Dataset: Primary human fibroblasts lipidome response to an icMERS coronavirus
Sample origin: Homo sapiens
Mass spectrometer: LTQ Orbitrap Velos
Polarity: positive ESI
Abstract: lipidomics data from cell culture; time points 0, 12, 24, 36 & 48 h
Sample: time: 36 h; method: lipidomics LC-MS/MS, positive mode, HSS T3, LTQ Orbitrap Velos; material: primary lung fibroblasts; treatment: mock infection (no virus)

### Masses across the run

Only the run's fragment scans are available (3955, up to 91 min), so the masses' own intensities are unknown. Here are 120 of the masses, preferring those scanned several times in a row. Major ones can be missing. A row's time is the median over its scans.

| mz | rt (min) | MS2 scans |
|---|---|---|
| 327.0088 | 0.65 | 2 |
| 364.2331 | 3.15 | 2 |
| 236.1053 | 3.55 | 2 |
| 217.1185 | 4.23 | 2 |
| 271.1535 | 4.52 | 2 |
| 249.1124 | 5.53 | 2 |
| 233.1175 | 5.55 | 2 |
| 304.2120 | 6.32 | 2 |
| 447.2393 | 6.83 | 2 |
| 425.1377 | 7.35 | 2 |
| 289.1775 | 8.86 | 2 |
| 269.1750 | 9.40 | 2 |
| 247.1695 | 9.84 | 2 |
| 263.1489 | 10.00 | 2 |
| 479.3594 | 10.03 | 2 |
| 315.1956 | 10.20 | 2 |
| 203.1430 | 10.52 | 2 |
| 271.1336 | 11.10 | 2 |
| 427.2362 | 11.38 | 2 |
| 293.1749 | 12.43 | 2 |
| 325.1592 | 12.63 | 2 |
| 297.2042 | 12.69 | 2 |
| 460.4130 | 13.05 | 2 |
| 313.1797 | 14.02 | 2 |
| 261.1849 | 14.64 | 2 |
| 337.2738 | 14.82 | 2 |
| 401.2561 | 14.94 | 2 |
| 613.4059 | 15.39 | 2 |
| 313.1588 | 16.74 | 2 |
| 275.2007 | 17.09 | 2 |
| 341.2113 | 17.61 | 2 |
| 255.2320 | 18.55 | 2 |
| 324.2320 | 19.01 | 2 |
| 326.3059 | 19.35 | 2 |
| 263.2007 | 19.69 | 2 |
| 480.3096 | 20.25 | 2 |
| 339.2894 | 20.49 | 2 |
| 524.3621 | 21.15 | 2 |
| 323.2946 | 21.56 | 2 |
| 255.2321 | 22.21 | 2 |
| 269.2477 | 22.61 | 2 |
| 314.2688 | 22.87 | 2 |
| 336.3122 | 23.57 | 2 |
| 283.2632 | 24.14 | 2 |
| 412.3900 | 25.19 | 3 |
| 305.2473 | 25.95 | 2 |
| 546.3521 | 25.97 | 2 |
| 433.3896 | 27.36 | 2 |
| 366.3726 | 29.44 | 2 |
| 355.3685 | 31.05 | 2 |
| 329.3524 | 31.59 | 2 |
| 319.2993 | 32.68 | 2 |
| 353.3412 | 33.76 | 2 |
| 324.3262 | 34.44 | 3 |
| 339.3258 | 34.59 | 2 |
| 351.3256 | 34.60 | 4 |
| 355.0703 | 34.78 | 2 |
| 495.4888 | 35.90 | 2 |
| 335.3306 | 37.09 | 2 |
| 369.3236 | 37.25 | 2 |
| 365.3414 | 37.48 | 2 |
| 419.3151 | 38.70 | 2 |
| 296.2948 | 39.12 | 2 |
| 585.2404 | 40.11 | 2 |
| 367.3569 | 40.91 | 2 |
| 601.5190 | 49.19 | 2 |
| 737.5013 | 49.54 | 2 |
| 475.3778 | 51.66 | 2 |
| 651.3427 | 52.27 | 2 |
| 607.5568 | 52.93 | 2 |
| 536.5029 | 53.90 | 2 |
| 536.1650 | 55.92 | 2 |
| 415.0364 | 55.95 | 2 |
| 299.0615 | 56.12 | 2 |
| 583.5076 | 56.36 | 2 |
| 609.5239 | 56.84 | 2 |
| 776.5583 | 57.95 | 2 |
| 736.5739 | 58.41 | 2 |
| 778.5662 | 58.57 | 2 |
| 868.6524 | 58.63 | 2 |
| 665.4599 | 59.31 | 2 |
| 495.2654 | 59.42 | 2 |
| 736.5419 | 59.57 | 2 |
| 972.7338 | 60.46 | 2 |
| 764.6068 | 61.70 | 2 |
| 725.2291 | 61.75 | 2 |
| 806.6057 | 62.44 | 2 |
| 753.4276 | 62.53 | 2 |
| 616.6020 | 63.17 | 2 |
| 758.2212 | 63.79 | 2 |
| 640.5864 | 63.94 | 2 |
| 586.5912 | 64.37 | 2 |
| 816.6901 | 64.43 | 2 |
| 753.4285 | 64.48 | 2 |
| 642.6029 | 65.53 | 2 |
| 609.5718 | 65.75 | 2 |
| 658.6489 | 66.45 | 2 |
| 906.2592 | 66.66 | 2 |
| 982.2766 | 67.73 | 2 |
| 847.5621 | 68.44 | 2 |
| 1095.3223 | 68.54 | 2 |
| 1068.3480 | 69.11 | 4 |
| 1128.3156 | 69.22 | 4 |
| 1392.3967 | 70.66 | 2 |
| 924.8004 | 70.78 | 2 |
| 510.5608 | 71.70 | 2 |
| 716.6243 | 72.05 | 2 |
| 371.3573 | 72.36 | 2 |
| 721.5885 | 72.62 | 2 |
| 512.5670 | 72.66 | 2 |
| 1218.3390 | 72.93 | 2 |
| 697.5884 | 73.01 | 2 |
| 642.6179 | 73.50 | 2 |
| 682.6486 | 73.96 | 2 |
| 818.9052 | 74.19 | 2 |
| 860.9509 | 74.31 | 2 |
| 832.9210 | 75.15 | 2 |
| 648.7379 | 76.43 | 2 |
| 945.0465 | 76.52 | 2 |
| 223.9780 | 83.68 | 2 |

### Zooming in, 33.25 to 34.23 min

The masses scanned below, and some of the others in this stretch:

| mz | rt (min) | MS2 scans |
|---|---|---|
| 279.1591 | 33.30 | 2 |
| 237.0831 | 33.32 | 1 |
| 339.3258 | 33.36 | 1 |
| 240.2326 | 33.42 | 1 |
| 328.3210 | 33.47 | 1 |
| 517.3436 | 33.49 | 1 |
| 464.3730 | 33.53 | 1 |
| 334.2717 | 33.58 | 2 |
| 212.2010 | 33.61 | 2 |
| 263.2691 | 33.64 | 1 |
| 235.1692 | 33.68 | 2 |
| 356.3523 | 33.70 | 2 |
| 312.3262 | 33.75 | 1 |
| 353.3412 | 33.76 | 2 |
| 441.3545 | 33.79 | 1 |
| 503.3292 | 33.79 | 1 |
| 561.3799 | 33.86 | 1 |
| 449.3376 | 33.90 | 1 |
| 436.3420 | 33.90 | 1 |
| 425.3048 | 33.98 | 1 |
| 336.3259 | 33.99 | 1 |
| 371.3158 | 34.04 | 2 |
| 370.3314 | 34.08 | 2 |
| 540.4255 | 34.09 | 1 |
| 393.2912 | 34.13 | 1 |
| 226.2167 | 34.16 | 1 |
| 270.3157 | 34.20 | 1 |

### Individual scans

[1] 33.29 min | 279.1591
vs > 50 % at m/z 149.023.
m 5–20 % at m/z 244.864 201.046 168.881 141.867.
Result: Likely formula C16H22O4 ([M+H]+, ion C16H23O4+). Confidence 0.78. Likely class: Benzene and substituted derivatives.
Ranked candidates for C16H22O4 [M+H]+: Dibutyl phthalate, CCCCOC(=O)c1ccccc1C(=O)OCCCC: 30%; Diisobutyl phthalate, CC(C)COC(=O)c1ccccc1C(=O)OCC(C)C: 7%; Octyl hydrogen phthalate, CCCCCCCCOC(=O)c1ccccc1C(=O)O: 6%; not listed: 57%
Fragment ions: 149.023 C8H5O3+

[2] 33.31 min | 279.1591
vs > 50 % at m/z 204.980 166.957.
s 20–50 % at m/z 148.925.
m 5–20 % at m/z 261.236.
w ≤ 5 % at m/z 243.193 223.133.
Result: Ion formula C16H23O4+; adduct and structure open. A better scan would help confirm this. Much of the strong signal is not assigned to this ion.

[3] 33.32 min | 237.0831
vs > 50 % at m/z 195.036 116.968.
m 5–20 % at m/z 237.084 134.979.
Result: Reads as inorganic or metal-containing ion. Confidence 0.93.

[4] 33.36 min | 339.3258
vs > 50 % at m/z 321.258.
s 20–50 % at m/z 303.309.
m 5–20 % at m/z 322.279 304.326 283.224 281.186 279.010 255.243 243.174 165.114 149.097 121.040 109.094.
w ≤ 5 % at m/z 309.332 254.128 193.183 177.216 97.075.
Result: Ion formula C22H43O2+; adduct and structure open. A better scan would help confirm this. Much of the strong signal is not assigned to this ion.

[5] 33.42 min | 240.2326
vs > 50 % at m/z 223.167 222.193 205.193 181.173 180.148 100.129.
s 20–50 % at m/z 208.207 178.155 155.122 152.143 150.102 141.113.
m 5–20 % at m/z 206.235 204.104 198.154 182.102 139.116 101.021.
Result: Neutral losses: CH4O to 208.207. Fragments with one fitting formula: 152.143 C10H18N+. No confident formula. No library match.

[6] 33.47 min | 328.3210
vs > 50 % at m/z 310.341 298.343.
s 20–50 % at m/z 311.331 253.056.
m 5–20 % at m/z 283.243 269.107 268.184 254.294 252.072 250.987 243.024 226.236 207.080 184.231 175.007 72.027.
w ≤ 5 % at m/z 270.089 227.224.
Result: Tentative composition C20H42NO2+.

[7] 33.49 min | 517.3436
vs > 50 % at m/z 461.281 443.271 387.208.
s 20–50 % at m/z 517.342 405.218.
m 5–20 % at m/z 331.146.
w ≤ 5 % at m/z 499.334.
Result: Neutral losses: C4H8 to 461.281. Candidate ion formulas, none certain: C31H50O4P+, score 0.58. The first would be C31H49O4P as [M+H]+. If C31H50O4P+: peaks explained: 499.334 C31H48O3P+, 461.281 C27H42O4P+, 443.271 C27H40O3P+, 405.218 C23H34O4P+, 387.208 C23H32O3P+, 331.146 C19H24O3P+. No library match.

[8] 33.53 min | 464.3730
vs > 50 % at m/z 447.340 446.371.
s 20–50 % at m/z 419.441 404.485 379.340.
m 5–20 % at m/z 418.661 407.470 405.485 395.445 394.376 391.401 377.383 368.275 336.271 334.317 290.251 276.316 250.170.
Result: Tentative composition C28H50NO4+. Much of the strong signal is not assigned to this ion.

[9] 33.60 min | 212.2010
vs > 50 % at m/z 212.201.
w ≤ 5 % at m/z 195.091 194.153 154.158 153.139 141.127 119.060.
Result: Tentative composition C13H26NO+.

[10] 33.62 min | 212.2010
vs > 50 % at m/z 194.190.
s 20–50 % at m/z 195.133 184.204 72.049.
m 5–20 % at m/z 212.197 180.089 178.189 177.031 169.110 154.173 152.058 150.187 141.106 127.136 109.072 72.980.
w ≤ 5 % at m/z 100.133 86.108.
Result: Tentative composition C13H26NO+.

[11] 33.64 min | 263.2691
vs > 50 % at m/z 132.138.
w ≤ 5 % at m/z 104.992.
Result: Tentative composition C14H35N2O2+. Confidence 0.74.
Fragment ions: 132.138 C7H18NO+

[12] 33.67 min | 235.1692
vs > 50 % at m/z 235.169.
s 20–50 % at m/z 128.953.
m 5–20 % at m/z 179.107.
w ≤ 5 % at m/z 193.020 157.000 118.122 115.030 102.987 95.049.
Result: Neutral losses: C4H8 to 179.107. No confident formula. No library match.

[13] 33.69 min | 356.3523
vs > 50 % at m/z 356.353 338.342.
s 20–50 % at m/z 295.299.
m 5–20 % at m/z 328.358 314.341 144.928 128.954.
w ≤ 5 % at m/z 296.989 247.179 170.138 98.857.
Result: Ion formula C22H46NO2+; adduct and structure open. Confidence 0.98.
Ranked candidates for C22H45NO2 [M+H]+: 6-(hexadecylamino)hexanoic acid, CCCCCCCCCCCCCCCCNCCCCCC(=O)O: 12%; not listed: 88%
Fragment ions: 295.299 C20H39O+; 314.341 C20H44NO+; 328.358 C21H46NO+; 338.342 C22H44NO+; 356.353 C22H46NO2+ (precursor)

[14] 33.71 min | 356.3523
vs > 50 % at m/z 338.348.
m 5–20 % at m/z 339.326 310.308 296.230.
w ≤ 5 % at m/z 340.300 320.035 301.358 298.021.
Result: Ion formula C22H46NO2+; adduct and structure open. Much of the strong signal is not assigned to this ion.

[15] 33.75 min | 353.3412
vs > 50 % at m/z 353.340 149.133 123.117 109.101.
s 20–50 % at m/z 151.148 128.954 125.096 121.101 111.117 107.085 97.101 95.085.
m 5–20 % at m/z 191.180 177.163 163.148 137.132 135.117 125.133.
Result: Likely formula C23H44O2 ([M+H]+, ion C23H45O2+). Confidence 0.89.
Fragment ions: 95.085 C7H11+; 97.101 C7H13+; 107.085 C8H11+; 109.101 C8H13+; 111.117 C8H15+; 121.101 C9H13+; 123.117 C9H15+; 125.096 C8H13O+; 125.133 C9H17+; 135.117 C10H15+; 137.132 C10H17+; 149.133 C11H17+; 151.148 C11H19+; 163.148 C12H19+; 177.163 C13H21+; 191.180 C14H23+; 353.340 C23H45O2+ (precursor)

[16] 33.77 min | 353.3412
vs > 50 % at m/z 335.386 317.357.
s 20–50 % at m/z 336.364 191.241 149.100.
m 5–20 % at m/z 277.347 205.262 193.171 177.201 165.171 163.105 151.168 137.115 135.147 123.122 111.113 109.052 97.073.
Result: Ion formula C23H45O2+; adduct and structure open. A better scan would help confirm this. Much of the strong signal is not assigned to this ion.

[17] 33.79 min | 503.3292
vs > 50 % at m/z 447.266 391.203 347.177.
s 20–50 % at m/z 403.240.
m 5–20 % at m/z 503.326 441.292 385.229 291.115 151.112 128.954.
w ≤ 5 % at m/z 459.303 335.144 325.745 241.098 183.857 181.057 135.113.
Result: Likely formula C30H47O4P ([M+H]+, ion C30H48O4P+). Confidence 0.95. Likely class: Benzene and substituted derivatives.
Ranked candidates for C30H47O4P [M+H]+: bis(2,4-ditert-butylphenyl) 2-hydroxyethyl phosphite, CC(C)(C)c1ccc(OP(OCCO)Oc2ccc(C(C)(C)C)cc2C(C)(C)C)c(C(C)(C)C)c1: 24%; not listed: 76%
Fragment ions: 151.112 C10H15O+; 241.098 C12H18O3P+; 291.115 C16H20O3P+; 347.177 C20H28O3P+; 391.203 C22H32O4P+; 403.240 C24H36O3P+; 447.266 C26H40O4P+; 459.303 C28H44O3P+; 503.326 C30H48O4P+ (precursor)

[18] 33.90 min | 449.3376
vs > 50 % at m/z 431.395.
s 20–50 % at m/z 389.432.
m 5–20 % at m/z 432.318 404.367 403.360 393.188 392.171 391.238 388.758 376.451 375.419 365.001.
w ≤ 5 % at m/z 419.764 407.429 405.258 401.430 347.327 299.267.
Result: Tentative composition C26H45N2O4+. A better scan would help confirm this. Much of the strong signal is not assigned to this ion.

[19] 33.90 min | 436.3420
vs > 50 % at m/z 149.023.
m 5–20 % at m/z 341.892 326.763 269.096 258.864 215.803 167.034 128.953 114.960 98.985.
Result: Tentative composition C26H46NO4+. Confidence 0.90. Likely class: Benzene and substituted derivatives.
Ranked candidates for C26H42O4 [M+NH4]+: Dinonyl phthalate, CCCCCCCCCOC(=O)c1ccccc1C(=O)OCCCCCCCCC: 20%; 2-octadecoxycarbonylbenzoic acid, CCCCCCCCCCCCCCCCCCOC(=O)c1ccccc1C(=O)O: 8%; 2-(16-methylheptadecan-7-yloxycarbonyl)benzoic acid, CCCCCCC(CCCCCCCCC(C)C)OC(=O)c1ccccc1C(=O)O: 5%; Octyl decyl phthalate, CCCCCCCCCCOC(=O)c1ccccc1C(=O)OCCCCCCCC: 5%; 2-octadecan-5-yloxycarbonylbenzoic acid, CCCCCCCCCCCCCC(CCCC)OC(=O)c1ccccc1C(=O)O: 3%; not listed: 59%
Fragment ions: 149.023 C8H5O3+; 167.034 C8H7O4+

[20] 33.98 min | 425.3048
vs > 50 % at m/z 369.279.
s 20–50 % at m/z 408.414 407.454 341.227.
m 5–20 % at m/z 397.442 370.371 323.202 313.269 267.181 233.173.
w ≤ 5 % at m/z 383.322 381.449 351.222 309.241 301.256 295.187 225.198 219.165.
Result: Tentative composition C28H41O3+. Confidence 0.59.
Fragment ions: 309.241 C19H33O3+; 341.227 C26H29+; 369.279 C25H37O2+

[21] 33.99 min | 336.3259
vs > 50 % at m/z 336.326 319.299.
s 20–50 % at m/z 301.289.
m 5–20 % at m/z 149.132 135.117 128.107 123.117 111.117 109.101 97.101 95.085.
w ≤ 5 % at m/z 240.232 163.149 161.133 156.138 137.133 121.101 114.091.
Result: Ion formula C22H42NO+; adduct and structure open. Confidence 0.98.
Fragment ions: 95.085 C7H11+; 97.101 C7H13+; 109.101 C8H13+; 111.117 C8H15+; 114.091 C6H12NO+; 121.101 C9H13+; 123.117 C9H15+; 128.107 C7H14NO+; 135.117 C10H15+; 137.133 C10H17+; 149.132 C11H17+; 156.138 C9H18NO+; 161.133 C12H17+; 163.149 C12H19+; 240.232 C15H30NO+; 301.289 C22H37+; 319.299 C22H39O+; 336.326 C22H42NO+ (precursor)

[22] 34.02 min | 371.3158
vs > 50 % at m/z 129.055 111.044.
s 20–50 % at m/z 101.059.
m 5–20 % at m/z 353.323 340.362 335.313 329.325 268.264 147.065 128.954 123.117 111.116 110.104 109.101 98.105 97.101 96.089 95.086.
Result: [M+H]+ of C22H42O4, probably Di(2-ethylhexyl) adipate, CCCCC(CC)COC(=O)CCCCC(=O)OCC(CC)CCCC. Confidence 0.72. Likely class: Fatty Acyls.
Ranked candidates for C22H42O4 [M+H]+: Di(2-ethylhexyl) adipate, CCCCC(CC)COC(=O)CCCCC(=O)OCC(CC)CCCC: 72%; Dioctyl adipate, CCCCCCCCOC(=O)CCCCC(=O)OCCCCCCCC: 7%; not listed: 21%
Fragment ions: 95.086 C7H11+; 97.101 C7H13+; 101.059 C5H9O2+; 109.101 C8H13+; 111.044 C6H7O2+; 111.116 C8H15+; 123.117 C9H15+; 129.055 C6H9O3+; 147.065 C6H11O4+

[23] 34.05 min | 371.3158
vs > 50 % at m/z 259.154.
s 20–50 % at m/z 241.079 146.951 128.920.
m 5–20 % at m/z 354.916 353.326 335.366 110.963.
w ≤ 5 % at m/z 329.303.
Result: Ion formula C22H43O4+; adduct and structure open. A better scan would help confirm this. Much of the strong signal is not assigned to this ion.

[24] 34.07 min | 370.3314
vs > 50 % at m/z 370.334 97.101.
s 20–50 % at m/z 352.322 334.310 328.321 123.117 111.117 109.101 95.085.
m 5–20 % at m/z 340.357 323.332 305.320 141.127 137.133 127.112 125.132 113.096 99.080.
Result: Likely formula C22H43NO3 ([M+H]+, ion C22H44NO3+). Confidence 0.95.
Fragment ions: 95.085 C7H11+; 97.101 C7H13+; 99.080 C6H11O+; 109.101 C8H13+; 111.117 C8H15+; 113.096 C7H13O+; 123.117 C9H15+; 125.132 C9H17+; 127.112 C8H15O+; 137.133 C10H17+; 141.127 C9H17O+; 328.321 C20H42NO2+; 334.310 C22H40NO+; 352.322 C22H42NO2+; 370.334 C22H44NO3+ (precursor)

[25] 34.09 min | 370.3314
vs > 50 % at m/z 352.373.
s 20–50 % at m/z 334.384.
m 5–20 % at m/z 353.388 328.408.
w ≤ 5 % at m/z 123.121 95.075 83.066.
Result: Tentative composition C22H44NO3+. Much of the strong signal is not assigned to this ion.

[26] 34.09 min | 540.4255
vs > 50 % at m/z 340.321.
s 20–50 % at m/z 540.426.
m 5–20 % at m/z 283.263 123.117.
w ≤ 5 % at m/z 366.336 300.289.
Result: Ion formula C31H58NO6+; adduct and structure open. Confidence 0.99. Likely class: Fatty Acyls.
Fragment ions: 123.117 C9H15+; 283.263 C18H35O2+; 300.289 C18H38NO2+; 340.321 C21H42NO2+; 366.336 C23H44NO2+; 540.426 C31H58NO6+ (precursor)

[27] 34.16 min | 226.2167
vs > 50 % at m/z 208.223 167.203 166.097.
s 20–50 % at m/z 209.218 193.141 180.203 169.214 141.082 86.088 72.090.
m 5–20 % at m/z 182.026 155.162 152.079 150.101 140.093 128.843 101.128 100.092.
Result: No confident formula. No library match.

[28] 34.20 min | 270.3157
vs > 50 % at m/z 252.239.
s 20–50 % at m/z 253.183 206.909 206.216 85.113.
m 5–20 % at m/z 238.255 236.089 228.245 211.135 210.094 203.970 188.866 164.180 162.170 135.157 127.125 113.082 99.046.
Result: Tentative composition C18H40N+.

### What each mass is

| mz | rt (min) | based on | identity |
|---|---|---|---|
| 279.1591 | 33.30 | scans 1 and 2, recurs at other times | probably C16H22O4 [M+H]+ (perhaps background, or a peak's tail) |
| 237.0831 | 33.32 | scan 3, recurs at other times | probably an inorganic or metal-containing ion (perhaps background, or a peak's tail) |
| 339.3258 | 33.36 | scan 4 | probably C22H43O2+ (the spectrum may be mixed) |
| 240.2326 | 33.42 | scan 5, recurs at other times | unknown (perhaps background, or a peak's tail) |
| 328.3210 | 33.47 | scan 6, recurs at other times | tentatively C20H42NO2+ (perhaps background, or a peak's tail) |
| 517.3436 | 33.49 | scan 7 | unknown |
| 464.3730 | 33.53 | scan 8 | tentatively C28H50NO4+ (the spectrum may be mixed) |
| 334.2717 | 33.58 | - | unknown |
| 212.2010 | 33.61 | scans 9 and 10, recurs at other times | tentatively C13H26NO+ (perhaps background, or a peak's tail) |
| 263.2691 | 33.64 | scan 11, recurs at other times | tentatively C14H35N2O2+ (perhaps background, or a peak's tail) |
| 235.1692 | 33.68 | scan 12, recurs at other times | unknown (perhaps background, or a peak's tail) |
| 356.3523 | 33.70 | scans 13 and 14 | C22H46NO2+ |
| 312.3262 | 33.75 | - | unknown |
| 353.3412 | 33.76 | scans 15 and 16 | probably C23H44O2 [M+H]+ |
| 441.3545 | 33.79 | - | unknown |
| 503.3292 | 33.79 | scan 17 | probably C30H47O4P [M+H]+ |
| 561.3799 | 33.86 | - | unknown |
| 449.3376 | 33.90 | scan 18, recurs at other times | tentatively C26H45N2O4+ (the spectrum may be mixed) (perhaps background, or a peak's tail) |
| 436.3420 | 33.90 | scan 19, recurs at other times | tentatively C26H46NO4+ (perhaps background, or a peak's tail) |
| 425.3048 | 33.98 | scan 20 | tentatively C28H41O3+ |
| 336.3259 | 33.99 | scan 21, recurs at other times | C22H42NO+ (perhaps background, or a peak's tail) |
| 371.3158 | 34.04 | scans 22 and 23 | likely Di(2-ethylhexyl) adipate, C22H42O4 [M+H]+, usually a lab contaminant |
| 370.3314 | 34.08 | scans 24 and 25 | probably C22H43NO3 [M+H]+ |
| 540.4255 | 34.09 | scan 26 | C31H58NO6+ |
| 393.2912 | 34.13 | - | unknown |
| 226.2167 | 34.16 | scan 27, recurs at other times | unknown (perhaps background, or a peak's tail) |
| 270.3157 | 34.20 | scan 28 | tentatively C18H40N+ |